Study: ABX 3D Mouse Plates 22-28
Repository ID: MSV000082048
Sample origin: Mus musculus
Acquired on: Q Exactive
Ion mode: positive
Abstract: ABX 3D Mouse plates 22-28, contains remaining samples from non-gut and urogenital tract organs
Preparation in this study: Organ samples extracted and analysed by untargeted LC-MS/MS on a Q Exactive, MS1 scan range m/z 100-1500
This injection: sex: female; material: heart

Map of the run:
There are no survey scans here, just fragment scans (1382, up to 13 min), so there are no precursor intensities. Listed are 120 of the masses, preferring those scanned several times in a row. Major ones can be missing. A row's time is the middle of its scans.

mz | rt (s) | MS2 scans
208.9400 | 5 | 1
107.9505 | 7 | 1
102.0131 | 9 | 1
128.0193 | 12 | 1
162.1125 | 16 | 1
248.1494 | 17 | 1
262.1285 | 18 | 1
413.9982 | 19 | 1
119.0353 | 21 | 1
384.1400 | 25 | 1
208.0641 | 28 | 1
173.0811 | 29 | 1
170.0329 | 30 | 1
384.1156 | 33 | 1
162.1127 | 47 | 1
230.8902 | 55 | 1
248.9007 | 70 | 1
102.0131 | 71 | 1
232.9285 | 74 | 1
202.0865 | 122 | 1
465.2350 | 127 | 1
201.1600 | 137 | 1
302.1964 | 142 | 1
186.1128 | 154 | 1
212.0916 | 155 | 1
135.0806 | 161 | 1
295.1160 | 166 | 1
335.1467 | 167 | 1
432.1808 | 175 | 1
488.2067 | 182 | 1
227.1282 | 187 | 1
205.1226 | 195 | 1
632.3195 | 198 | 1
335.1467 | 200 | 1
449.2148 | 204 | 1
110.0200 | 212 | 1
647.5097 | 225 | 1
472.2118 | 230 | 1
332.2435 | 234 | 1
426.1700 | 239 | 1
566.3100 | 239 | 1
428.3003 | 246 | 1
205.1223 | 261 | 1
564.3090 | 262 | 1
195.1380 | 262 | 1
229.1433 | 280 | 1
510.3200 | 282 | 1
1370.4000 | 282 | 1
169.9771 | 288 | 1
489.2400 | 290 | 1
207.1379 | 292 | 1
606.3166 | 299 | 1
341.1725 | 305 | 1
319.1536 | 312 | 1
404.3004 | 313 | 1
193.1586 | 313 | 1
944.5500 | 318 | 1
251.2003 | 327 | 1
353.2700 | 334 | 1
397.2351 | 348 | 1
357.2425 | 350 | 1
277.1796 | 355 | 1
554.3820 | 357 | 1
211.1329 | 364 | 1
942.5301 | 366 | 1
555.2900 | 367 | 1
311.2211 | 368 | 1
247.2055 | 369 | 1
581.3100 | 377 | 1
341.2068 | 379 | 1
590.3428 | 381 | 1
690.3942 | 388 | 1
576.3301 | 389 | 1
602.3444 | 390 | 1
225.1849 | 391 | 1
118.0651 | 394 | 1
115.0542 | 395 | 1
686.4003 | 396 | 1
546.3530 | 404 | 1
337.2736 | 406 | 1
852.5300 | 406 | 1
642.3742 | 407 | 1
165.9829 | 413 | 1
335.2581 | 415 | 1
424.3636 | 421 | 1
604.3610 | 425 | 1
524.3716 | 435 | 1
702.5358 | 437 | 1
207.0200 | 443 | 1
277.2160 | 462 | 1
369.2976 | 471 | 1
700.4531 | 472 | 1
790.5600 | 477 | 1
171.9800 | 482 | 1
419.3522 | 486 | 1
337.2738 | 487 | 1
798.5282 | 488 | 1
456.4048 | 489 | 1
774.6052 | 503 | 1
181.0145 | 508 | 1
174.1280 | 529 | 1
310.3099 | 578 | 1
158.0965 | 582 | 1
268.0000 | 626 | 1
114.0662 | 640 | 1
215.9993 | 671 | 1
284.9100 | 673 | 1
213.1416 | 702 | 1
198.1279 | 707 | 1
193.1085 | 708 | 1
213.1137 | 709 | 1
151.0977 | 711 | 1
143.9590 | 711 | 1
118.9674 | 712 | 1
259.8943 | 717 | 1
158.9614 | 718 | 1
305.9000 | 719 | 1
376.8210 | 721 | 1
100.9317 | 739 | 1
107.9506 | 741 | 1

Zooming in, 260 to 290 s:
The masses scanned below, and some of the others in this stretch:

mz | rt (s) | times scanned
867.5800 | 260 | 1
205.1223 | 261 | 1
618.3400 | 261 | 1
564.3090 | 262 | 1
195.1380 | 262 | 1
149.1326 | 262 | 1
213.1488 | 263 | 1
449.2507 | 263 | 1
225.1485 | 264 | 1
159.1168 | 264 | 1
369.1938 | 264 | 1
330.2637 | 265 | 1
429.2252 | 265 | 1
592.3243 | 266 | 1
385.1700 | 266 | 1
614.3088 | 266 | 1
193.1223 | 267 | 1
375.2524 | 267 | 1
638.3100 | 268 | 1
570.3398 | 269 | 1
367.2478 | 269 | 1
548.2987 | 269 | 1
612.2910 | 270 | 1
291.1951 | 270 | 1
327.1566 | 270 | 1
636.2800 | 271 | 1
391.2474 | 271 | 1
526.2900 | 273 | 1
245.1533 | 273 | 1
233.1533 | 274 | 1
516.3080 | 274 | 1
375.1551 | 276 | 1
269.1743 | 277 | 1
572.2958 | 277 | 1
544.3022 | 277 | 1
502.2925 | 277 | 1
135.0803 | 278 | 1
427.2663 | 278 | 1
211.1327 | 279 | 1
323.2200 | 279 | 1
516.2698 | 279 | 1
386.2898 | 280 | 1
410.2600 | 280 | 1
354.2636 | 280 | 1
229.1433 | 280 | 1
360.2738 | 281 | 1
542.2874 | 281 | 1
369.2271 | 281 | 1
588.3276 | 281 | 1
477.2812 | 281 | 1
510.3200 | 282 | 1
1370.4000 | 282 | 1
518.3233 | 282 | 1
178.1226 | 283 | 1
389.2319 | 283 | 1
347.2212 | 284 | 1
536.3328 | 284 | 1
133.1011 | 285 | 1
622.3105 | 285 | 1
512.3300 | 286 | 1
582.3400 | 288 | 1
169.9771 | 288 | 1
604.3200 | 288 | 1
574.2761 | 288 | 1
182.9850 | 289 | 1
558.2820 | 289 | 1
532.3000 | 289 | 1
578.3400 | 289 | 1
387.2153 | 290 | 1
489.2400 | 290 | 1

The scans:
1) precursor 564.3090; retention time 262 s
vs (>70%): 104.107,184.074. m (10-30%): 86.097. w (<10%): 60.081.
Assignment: Ion formula C28H48NNaO7P+; adduct and structure open. (p = 0.98). Class: Glycerophospholipids.
Assigned peaks: 104.107 = C5H14NO+; 86.097 = C5H12N+; 60.081 = C3H10N+

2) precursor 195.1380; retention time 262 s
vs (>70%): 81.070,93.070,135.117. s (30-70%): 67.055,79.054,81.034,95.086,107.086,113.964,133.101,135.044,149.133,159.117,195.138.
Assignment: Ion formula C12H19O2+; adduct and structure open. (p = 1.00).
Assigned peaks: 195.138 = C12H19O2+ (precursor); 159.117 = C12H15+ (loss of 2 H2O); 149.133 = C11H17+ (loss of CH2O2); 135.117 = C10H15+ (loss of C2H4O2); 133.101 = C10H13+ (loss of C2H6O2); 107.086 = C8H11+ (loss of C4H8O2); 95.086 = C7H11+ (loss of C5H8O2); 93.070 = C7H9+ (loss of C5H10O2); 81.070 = C6H9+ (loss of C6H10O2); 81.034 = C5H5O+ (loss of C7H14O); 79.054 = C6H7+ (loss of C6H12O2); 67.055 = C5H7+ (loss of C7H12O2)

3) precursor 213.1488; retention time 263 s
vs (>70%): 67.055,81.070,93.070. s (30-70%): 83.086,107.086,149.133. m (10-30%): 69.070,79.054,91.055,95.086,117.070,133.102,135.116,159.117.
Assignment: Ion formula C12H21O3+; adduct and structure open. (p = 1.00).
Assigned peaks: 159.117 = C12H15+ (loss of 3 H2O); 149.133 = C11H17+ (loss of CH2O2 + H2O); 135.116 = C10H15+ (loss of C2H6O3); 133.102 = C10H13+; 117.070 = C9H9+; 107.086 = C8H11+ (loss of C4H10O3); 95.086 = C7H11+ (loss of C5H10O3); 93.070 = C7H9+ (loss of C5H12O3); 91.055 = C7H7+; 83.086 = C6H11+ (loss of C6H10O3); 81.070 = C6H9+ (loss of C6H12O3); 79.054 = C6H7+ (loss of C6H14O3); 69.070 = C5H9+ (loss of C7H12O3); 67.055 = C5H7+ (loss of C7H14O3)

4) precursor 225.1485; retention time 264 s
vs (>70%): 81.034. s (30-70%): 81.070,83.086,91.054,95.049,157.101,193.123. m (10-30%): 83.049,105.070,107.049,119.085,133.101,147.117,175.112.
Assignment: Likely formula C13H20O3 ([M+H]+, ion C13H21O3+). (p = 0.96).
Assigned peaks: 193.123 = C12H17O2+ (loss of CH4O); 175.112 = C12H15O+; 157.101 = C12H13+; 147.117 = C11H15+ (loss of C2H6O3); 133.101 = C10H13+ (loss of C3H8O3); 119.085 = C9H11+ (loss of C4H10O3); 107.049 = C7H7O+ (loss of C6H14O2); 105.070 = C8H9+ (loss of C5H12O3); 95.049 = C6H7O+ (loss of C7H14O2); 91.054 = C7H7+ (loss of C6H14O3); 83.086 = C6H11+ (loss of C7H10O3); 83.049 = C5H7O+ (loss of C8H14O2); 81.070 = C6H9+ (loss of C7H12O3); 81.034 = C5H5O+ (loss of C8H16O2)
Ranked candidates for C13H20O3 [M+H]+: 32% methyl 8-(furan-2-yl)octanoate, COC(=O)CCCCCCCc1ccco1; 4% 1-(furan-2-yl)-6-methoxy-6-methylheptan-3-one, COC(C)(C)CCC(=O)CCc1ccco1; 64% not listed

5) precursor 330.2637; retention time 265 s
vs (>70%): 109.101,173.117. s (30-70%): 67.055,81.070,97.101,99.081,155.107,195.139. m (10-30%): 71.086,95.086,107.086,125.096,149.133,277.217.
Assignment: Likely formula C18H32O4 ([M+NH4]+, ion C18H36NO4+). (p = 0.82).
Assigned peaks: 277.217 = C18H29O2+ (loss of 2 H2O + NH3); 173.117 = C9H17O3+ (loss of C9H19NO); 155.107 = C9H15O2+ (loss of C9H21NO2); 149.133 = C11H17+; 125.096 = C8H13O+; 109.101 = C8H13+; 107.086 = C8H11+; 99.081 = C6H11O+; 97.101 = C7H13+; 95.086 = C7H11+; 81.070 = C6H9+; 71.086 = C5H11+; 67.055 = C5H7+

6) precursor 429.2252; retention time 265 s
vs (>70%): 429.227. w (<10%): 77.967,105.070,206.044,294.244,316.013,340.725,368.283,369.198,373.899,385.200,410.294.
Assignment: Ion formula probably C23H34NaO6+. A better scan would help confirm this.

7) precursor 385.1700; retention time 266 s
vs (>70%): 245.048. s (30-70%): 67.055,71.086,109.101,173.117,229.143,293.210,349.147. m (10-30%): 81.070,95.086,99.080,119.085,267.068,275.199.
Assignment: Small ions: 119.085 C9H11+, 109.101 C8H13+, 99.080 C6H11O+, 95.086 C7H11+, 81.070 C6H9+, 71.086 C5H11+, 67.055 C5H7+. No confident formula. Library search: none.

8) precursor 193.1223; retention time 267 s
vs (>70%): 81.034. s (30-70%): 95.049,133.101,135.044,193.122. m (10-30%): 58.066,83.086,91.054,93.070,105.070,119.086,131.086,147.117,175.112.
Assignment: Ion formula C12H17O2+; adduct and structure open. May be an in-source fragment. (p = 0.98).
Assigned peaks: 193.122 = C12H17O2+ (precursor); 175.112 = C12H15O+ (loss of H2O); 147.117 = C11H15+ (loss of CH2O2); 135.044 = C8H7O2+ (loss of C4H10); 133.101 = C10H13+ (loss of C2H4O2); 131.086 = C10H11+ (loss of C2H6O2); 119.086 = C9H11+ (loss of C3H6O2); 105.070 = C8H9+ (loss of C4H8O2); 95.049 = C6H7O+ (loss of C6H10O); 93.070 = C7H9+ (loss of C5H8O2); 91.054 = C7H7+ (loss of C5H10O2); 83.086 = C6H11+ (loss of C6H6O2); 81.034 = C5H5O+ (loss of C7H12O)

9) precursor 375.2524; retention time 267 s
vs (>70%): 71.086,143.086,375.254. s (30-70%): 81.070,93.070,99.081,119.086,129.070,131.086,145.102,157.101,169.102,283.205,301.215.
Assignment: Ion formula C23H35O4+; adduct and structure open. (p = 1.00).
Assigned peaks: 375.254 = C23H35O4+ (precursor); 301.215 = C20H29O2+ (loss of C3H6O2); 169.102 = C13H13+; 157.101 = C12H13+; 145.102 = C11H13+; 143.086 = C11H11+; 131.086 = C10H11+; 129.070 = C10H9+; 119.086 = C9H11+; 99.081 = C6H11O+; 93.070 = C7H9+; 81.070 = C6H9+; 71.086 = C5H11+

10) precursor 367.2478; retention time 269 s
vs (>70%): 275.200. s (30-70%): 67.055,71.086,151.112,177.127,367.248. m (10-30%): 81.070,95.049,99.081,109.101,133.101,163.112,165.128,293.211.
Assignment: Ion formula C21H35O5+; adduct and structure open. (p = 1.00).
Assigned peaks: 367.248 = C21H35O5+ (precursor); 293.211 = C18H29O3+ (loss of C3H6O2); 275.200 = C18H27O2+ (loss of C3H8O3); 177.127 = C12H17O+ (loss of C9H18O4); 165.128 = C11H17O+; 163.112 = C11H15O+; 151.112 = C10H15O+; 133.101 = C10H13+; 109.101 = C8H13+; 99.081 = C6H11O+; 95.049 = C6H7O+; 81.070 = C6H9+; 71.086 = C5H11+; 67.055 = C5H7+

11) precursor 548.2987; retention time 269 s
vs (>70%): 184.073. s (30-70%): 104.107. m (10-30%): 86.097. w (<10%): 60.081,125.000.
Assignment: Tentative formulas, best first: C26H47NO9P+ 0.71; C31H43NNaO6+ 0.12. Top candidate: [M+H]+ of C26H46NO9P. Assuming C26H47NO9P+: assigned ions: 184.073 C5H15NO4P+, 125.000 C2H6O4P+, 104.107 C5H14NO+, 86.097 C5H12N+, 60.081 C3H10N+. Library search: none.

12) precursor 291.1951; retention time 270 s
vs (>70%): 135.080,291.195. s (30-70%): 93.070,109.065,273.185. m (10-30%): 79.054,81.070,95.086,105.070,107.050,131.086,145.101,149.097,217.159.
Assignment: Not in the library, but it fragments like FA 18:4;O offset by -2.0157 = -H2. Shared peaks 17, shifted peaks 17. So [M+H]+ of C18H26O3. The formula is firmer than the structure.
Assigned peaks: 291.195 = C18H27O3+ (precursor); 273.185 = C18H25O2+ (loss of H2O); 149.097 = C10H13O+ (loss of C8H14O2); 145.101 = C11H13+ (loss of C7H14O3); 135.080 = C9H11O+ (loss of C9H16O2); 131.086 = C10H11+ (loss of C8H16O3); 109.065 = C7H9O+ (loss of C11H18O2); 107.050 = C7H7O+ (loss of C11H20O2); 105.070 = C8H9+ (loss of C10H18O3); 95.086 = C7H11+ (loss of C11H16O3); 93.070 = C7H9+ (loss of C11H18O3); 81.070 = C6H9+; 79.054 = C6H7+

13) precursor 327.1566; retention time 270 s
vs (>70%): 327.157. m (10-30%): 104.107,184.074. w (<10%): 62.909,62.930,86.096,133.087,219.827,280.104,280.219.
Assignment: Small ions: 104.107 C5H14NO+, 86.096 C5H12N+. No confident formula. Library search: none.

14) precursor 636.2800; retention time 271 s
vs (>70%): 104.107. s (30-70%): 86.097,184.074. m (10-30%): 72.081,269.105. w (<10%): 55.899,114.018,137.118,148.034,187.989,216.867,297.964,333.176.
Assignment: Small ions: 104.107 C5H14NO+, 86.097 C5H12N+, 72.081 C4H10N+. No confident formula. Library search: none.

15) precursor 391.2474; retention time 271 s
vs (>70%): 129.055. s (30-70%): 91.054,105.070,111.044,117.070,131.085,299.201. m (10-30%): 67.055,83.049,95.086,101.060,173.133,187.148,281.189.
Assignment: Ion formula C23H35O5+; adduct and structure open. (p = 0.99).
Assigned peaks: 299.201 = C20H27O2+ (loss of C3H8O3); 281.189 = C20H25O+; 187.148 = C14H19+; 173.133 = C13H17+; 131.085 = C10H11+; 129.055 = C6H9O3+; 117.070 = C9H9+; 111.044 = C6H7O2+; 105.070 = C8H9+; 101.060 = C5H9O2+; 95.086 = C7H11+; 91.054 = C7H7+; 83.049 = C5H7O+; 67.055 = C5H7+

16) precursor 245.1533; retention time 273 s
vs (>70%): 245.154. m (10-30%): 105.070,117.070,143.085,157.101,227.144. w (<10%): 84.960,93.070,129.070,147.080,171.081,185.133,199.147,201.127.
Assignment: Ion formula C16H21O2+; adduct and structure open. (p = 1.00). Class: Fatty Acyls.
Assigned peaks: 245.154 = C16H21O2+ (precursor); 227.144 = C16H19O+ (loss of H2O); 201.127 = C14H17O+ (loss of C2H4O); 199.147 = C15H19+ (loss of CH2O2); 185.133 = C14H17+ (loss of C2H4O2); 171.081 = C12H11O+ (loss of C4H10O); 157.101 = C12H13+ (loss of C4H8O2); 147.080 = C10H11O+ (loss of C6H10O); 143.085 = C11H11+ (loss of C5H10O2); 129.070 = C10H9+ (loss of C6H12O2); 117.070 = C9H9+ (loss of C7H12O2); 105.070 = C8H9+ (loss of C8H12O2); 93.070 = C7H9+ (loss of C9H12O2)

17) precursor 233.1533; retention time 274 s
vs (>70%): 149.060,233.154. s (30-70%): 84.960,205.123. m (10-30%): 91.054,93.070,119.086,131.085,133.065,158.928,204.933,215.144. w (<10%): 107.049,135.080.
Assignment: Ion formula C15H21O2+; adduct and structure open. (p = 0.99).
Assigned peaks: 233.154 = C15H21O2+ (precursor); 205.123 = C13H17O2+ (loss of C2H4); 149.060 = C9H9O2+ (loss of C6H12); 135.080 = C9H11O+ (loss of C6H10O); 133.065 = C9H9O+ (loss of C6H12O); 131.085 = C10H11+ (loss of C5H10O2); 119.086 = C9H11+ (loss of C6H10O2); 107.049 = C7H7O+ (loss of C8H14O); 93.070 = C7H9+ (loss of C8H12O2); 91.054 = C7H7+ (loss of C8H14O2)

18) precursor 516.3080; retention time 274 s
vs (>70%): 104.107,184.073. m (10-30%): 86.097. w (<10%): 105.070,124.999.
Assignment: Level 3: LPC 18:4 | C26H46NO7P | [M+H]+.
Assigned peaks: 184.073 = C5H15NO4P+; 124.999 = C2H6O4P+; 105.070 = C8H9+; 104.107 = C5H14NO+; 86.097 = C5H12N+

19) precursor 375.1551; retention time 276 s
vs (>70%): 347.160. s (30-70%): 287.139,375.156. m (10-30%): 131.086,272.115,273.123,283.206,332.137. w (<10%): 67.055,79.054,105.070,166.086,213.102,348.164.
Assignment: Likely formula C19H22N2O6 ([M+H]+, ion C19H23N2O6+). A better scan would help confirm this. (p = 0.81).
Assigned peaks: 375.156 = C19H23N2O6+ (precursor); 347.160 = C18H23N2O5+ (loss of CO); 332.137 = C17H20N2O5+•; 287.139 = C16H19N2O3+ (loss of C3H4O3); 273.123 = C15H17N2O3+ (loss of C4H6O3); 272.115 = C15H16N2O3+•; 213.102 = C13H13N2O+ (loss of C6H10O5); 166.086 = C9H12NO2+; 131.086 = C10H11+; 105.070 = C8H9+; 79.054 = C6H7+; 67.055 = C5H7+
Ranked candidates for C19H22N2O6 [M+H]+: 22% Cc1c(C=O)[nH]c(Cc2[nH]c(C=O)c(C)c2CCC(=O)O)c1CCC(=O)O; 3% COC(=O)CCc1c(C=O)[nH]c(C=C2NC(=O)C(CCC(=O)O)=C2C)c1C (in silico); 75% not listed

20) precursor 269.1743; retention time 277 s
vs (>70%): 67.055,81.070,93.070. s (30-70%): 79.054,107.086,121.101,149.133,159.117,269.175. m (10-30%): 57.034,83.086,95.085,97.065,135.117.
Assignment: Level 3: related to the [M+H-H2O]+ ion of Dodecanedioic acid, O=C(O)CCCCCCCCCCC(=O)O, with +C3H4O (+56.0262 Da). 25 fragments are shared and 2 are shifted. Ion formula C15H25O4+. The link is tentative.
Assigned peaks: 269.175 = C15H25O4+ (precursor); 159.117 = C12H15+; 149.133 = C11H17+ (loss of C4H8O4); 135.117 = C10H15+ (loss of C5H10O4); 121.101 = C9H13+ (loss of C6H12O4); 107.086 = C8H11+ (loss of C7H14O4); 97.065 = C6H9O+ (loss of C9H16O3); 95.085 = C7H11+ (loss of C8H14O4); 93.070 = C7H9+ (loss of C8H16O4); 83.086 = C6H11+ (loss of C9H14O4); 81.070 = C6H9+ (loss of C9H16O4); 79.054 = C6H7+ (loss of C9H18O4); 67.055 = C5H7+; 57.034 = C3H5O+

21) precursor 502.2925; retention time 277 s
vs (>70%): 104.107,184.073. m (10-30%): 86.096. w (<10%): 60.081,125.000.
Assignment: LPC 17:4, C25H44NO7P, [M+H]+; lysophosphatidylcholine by its class-specific fragments. The chain is known only by its carbons and double bonds.
Assigned peaks: 184.073 = C5H15NO4P+; 125.000 = C2H6O4P+; 104.107 = C5H14NO+; 86.096 = C5H12N+; 60.081 = C3H10N+

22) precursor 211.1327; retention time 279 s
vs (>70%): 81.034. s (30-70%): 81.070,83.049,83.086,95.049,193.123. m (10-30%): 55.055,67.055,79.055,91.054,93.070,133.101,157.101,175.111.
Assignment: Ion formula C12H19O3+; adduct and structure open. (p = 1.00).
Assigned peaks: 193.123 = C12H17O2+ (loss of H2O); 175.111 = C12H15O+ (loss of 2 H2O); 157.101 = C12H13+ (loss of 3 H2O); 133.101 = C10H13+ (loss of C2H6O3); 95.049 = C6H7O+ (loss of C6H12O2); 93.070 = C7H9+ (loss of C5H10O3); 91.054 = C7H7+ (loss of C5H12O3); 83.086 = C6H11+ (loss of C6H8O3); 83.049 = C5H7O+ (loss of C7H12O2); 81.070 = C6H9+ (loss of C6H10O3); 81.034 = C5H5O+ (loss of C7H14O2); 79.055 = C6H7+ (loss of C6H12O3); 67.055 = C5H7+ (loss of C7H12O3); 55.055 = C4H7+ (loss of C8H12O3)

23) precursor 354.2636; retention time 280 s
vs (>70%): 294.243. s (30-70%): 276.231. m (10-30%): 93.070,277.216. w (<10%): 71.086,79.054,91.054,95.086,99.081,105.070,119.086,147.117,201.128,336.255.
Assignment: Ion formula C20H36NO4+; adduct and structure open. (p = 1.00).
Assigned peaks: 336.255 = C20H34NO3+ (loss of H2O); 294.243 = C18H32NO2+ (loss of C2H4O2); 277.216 = C18H29O2+ (loss of C2H7NO2); 147.117 = C11H15+; 119.086 = C9H11+; 105.070 = C8H9+; 99.081 = C6H11O+; 95.086 = C7H11+; 93.070 = C7H9+; 91.054 = C7H7+; 79.054 = C6H7+; 71.086 = C5H11+

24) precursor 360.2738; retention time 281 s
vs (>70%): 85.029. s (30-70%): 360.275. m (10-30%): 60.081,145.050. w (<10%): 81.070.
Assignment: Level 3: CAR 12:0;O | C19H37NO5 | [M+H]+.
Assigned peaks: 360.275 = C19H38NO5+ (precursor); 145.050 = C6H9O4+; 85.029 = C4H5O2+; 81.070 = C6H9+; 60.081 = C3H10N+

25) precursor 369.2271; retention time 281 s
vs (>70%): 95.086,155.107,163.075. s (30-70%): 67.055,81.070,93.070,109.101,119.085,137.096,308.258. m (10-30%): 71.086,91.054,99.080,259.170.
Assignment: Ion formula probably C20H33O6+. (p = 0.80).
Assigned peaks: 259.170 = C17H23O2+; 163.075 = C10H11O2+; 155.107 = C9H15O2+; 137.096 = C9H13O+; 119.085 = C9H11+; 109.101 = C8H13+; 99.080 = C6H11O+; 95.086 = C7H11+; 93.070 = C7H9+; 91.054 = C7H7+; 81.070 = C6H9+; 71.086 = C5H11+; 67.055 = C5H7+

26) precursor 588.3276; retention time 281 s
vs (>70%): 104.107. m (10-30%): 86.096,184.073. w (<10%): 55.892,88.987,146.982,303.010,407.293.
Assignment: Likely formula C27H52NO9P ([M+Na]+, ion C27H52NNaO9P+). (p = 0.79). Class: Glycerophospholipids.
Assigned peaks: 146.982 = C2H5NaO4P+; 104.107 = C5H14NO+; 88.987 = C2HO4+; 86.096 = C5H12N+

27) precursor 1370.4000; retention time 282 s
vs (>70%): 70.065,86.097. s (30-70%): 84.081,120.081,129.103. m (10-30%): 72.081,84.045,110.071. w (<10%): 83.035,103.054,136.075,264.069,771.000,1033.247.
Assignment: Small ions: 129.103 C6H13N2O+, 120.081 C8H10N+, 110.071 C5H8N3+, 103.054 C8H7+, 86.097 C5H12N+, 84.081 C5H10N+, 84.045 C4H6NO+, 72.081 C4H10N+, 70.065 C4H8N+. No confident formula. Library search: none.

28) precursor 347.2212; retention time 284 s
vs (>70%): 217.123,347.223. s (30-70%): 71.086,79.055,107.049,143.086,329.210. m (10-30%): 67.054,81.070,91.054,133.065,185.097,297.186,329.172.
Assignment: Ion formula C21H31O4+; adduct and structure open. (p = 0.99).
Assigned peaks: 347.223 = C21H31O4+ (precursor); 329.210 = C21H29O3+ (loss of H2O); 297.186 = C20H25O2+; 217.123 = C14H17O2+ (loss of C7H14O2); 185.097 = C13H13O+ (loss of C8H18O3); 143.086 = C11H11+; 133.065 = C9H9O+; 107.049 = C7H7O+; 91.054 = C7H7+; 81.070 = C6H9+; 79.055 = C6H7+; 71.086 = C5H11+; 67.054 = C5H7+
Ranked candidates for C21H32O5 [M+H-H2O]+: 24% CCCCCC(=O)C=CC1C(O)CC(=O)C1CC=CCCCC(=O)OC; 76% not listed

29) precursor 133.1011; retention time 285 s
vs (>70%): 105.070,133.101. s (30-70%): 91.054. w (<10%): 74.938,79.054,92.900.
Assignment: Ion formula C10H13+; adduct and structure open. (p = 1.00).
Assigned peaks: 133.101 = C10H13+ (precursor); 105.070 = C8H9+ (loss of C2H4); 91.054 = C7H7+ (loss of C3H6); 79.054 = C6H7+ (loss of C4H6)

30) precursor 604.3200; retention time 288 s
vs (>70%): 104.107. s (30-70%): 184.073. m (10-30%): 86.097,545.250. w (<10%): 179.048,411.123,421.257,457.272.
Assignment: Ion formula probably C27H52NNaO10P+. Another ion of the same compound would help confirm this. (p = 0.58).
Assigned peaks: 545.250 = C24H43NaO10P+ (loss of C3H9N); 457.272 = C24H42O6P+; 421.257 = C22H38NaO6+ (loss of C5H14NO4P); 179.048 = C13H7O+; 104.107 = C5H14NO+; 86.097 = C5H12N+

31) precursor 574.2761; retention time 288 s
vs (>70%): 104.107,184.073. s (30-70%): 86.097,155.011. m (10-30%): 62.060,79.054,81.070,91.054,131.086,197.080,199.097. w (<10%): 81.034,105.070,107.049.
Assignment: Small ions: 131.086 C10H11+, 107.049 C7H7O+, 105.070 C8H9+, 104.107 C5H14NO+, 91.054 C7H7+, 86.097 C5H12N+, 81.070 C6H9+, 81.034 C5H5O+, 79.054 C6H7+, 62.060 C2H8NO+. Tentative formulas, best first: C27H45NO10P+ 0.10. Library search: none.

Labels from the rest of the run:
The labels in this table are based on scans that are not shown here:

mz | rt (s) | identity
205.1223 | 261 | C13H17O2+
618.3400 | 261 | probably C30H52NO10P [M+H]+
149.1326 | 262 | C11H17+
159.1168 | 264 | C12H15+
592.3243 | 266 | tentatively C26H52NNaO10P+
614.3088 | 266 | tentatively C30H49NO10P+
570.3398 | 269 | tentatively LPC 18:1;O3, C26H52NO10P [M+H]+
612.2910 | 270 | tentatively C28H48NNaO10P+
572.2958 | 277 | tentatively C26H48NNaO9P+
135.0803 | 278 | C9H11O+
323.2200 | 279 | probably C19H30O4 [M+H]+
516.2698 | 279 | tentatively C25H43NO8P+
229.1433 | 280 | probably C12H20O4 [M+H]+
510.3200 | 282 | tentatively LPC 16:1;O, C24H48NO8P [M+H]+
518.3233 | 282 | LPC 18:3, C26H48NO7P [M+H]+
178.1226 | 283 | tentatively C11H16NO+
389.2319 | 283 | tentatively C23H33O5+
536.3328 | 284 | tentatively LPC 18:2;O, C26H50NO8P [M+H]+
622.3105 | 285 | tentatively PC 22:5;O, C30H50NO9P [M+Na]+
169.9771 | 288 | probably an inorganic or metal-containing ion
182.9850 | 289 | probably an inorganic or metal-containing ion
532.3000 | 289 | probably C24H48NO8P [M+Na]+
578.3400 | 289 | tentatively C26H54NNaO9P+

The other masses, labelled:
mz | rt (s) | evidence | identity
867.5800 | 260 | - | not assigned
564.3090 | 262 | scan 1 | C28H48NNaO7P+
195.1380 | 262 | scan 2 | C12H19O2+
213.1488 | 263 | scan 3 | C12H21O3+
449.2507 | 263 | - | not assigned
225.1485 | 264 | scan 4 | probably C13H20O3 [M+H]+
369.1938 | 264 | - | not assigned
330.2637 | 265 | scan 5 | probably C18H32O4 [M+NH4]+
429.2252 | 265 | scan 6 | tentatively C23H34NaO6+
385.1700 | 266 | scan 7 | not assigned
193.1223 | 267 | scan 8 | C12H17O2+
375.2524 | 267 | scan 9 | C23H35O4+
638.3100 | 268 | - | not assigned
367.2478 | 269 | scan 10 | C21H35O5+
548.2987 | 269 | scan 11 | not assigned
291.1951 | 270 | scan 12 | probably C18H26O3 [M+H]+
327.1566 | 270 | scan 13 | not assigned
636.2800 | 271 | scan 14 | not assigned
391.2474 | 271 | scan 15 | C23H35O5+
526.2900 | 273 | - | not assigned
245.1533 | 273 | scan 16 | C16H21O2+
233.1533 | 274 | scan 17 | C15H21O2+
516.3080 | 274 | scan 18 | LPC 18:4, C26H46NO7P [M+H]+
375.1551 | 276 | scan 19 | probably C19H22N2O6 [M+H]+
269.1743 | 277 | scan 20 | C15H25O4+
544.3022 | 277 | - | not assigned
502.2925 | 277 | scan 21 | LPC 17:4, C25H44NO7P [M+H]+
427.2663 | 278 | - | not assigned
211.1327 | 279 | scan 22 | C12H19O3+
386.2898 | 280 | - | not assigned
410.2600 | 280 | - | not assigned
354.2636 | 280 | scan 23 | C20H36NO4+
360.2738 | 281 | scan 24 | CAR 12:0;O, C19H37NO5 [M+H]+
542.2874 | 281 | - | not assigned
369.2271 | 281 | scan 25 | tentatively C20H33O6+
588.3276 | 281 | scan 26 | probably C27H52NO9P [M+Na]+
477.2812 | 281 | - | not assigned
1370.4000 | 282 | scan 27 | not assigned
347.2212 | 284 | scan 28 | C21H31O4+
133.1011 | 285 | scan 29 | C10H13+
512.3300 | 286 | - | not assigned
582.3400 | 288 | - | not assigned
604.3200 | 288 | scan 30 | tentatively C27H52NNaO10P+
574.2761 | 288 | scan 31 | not assigned
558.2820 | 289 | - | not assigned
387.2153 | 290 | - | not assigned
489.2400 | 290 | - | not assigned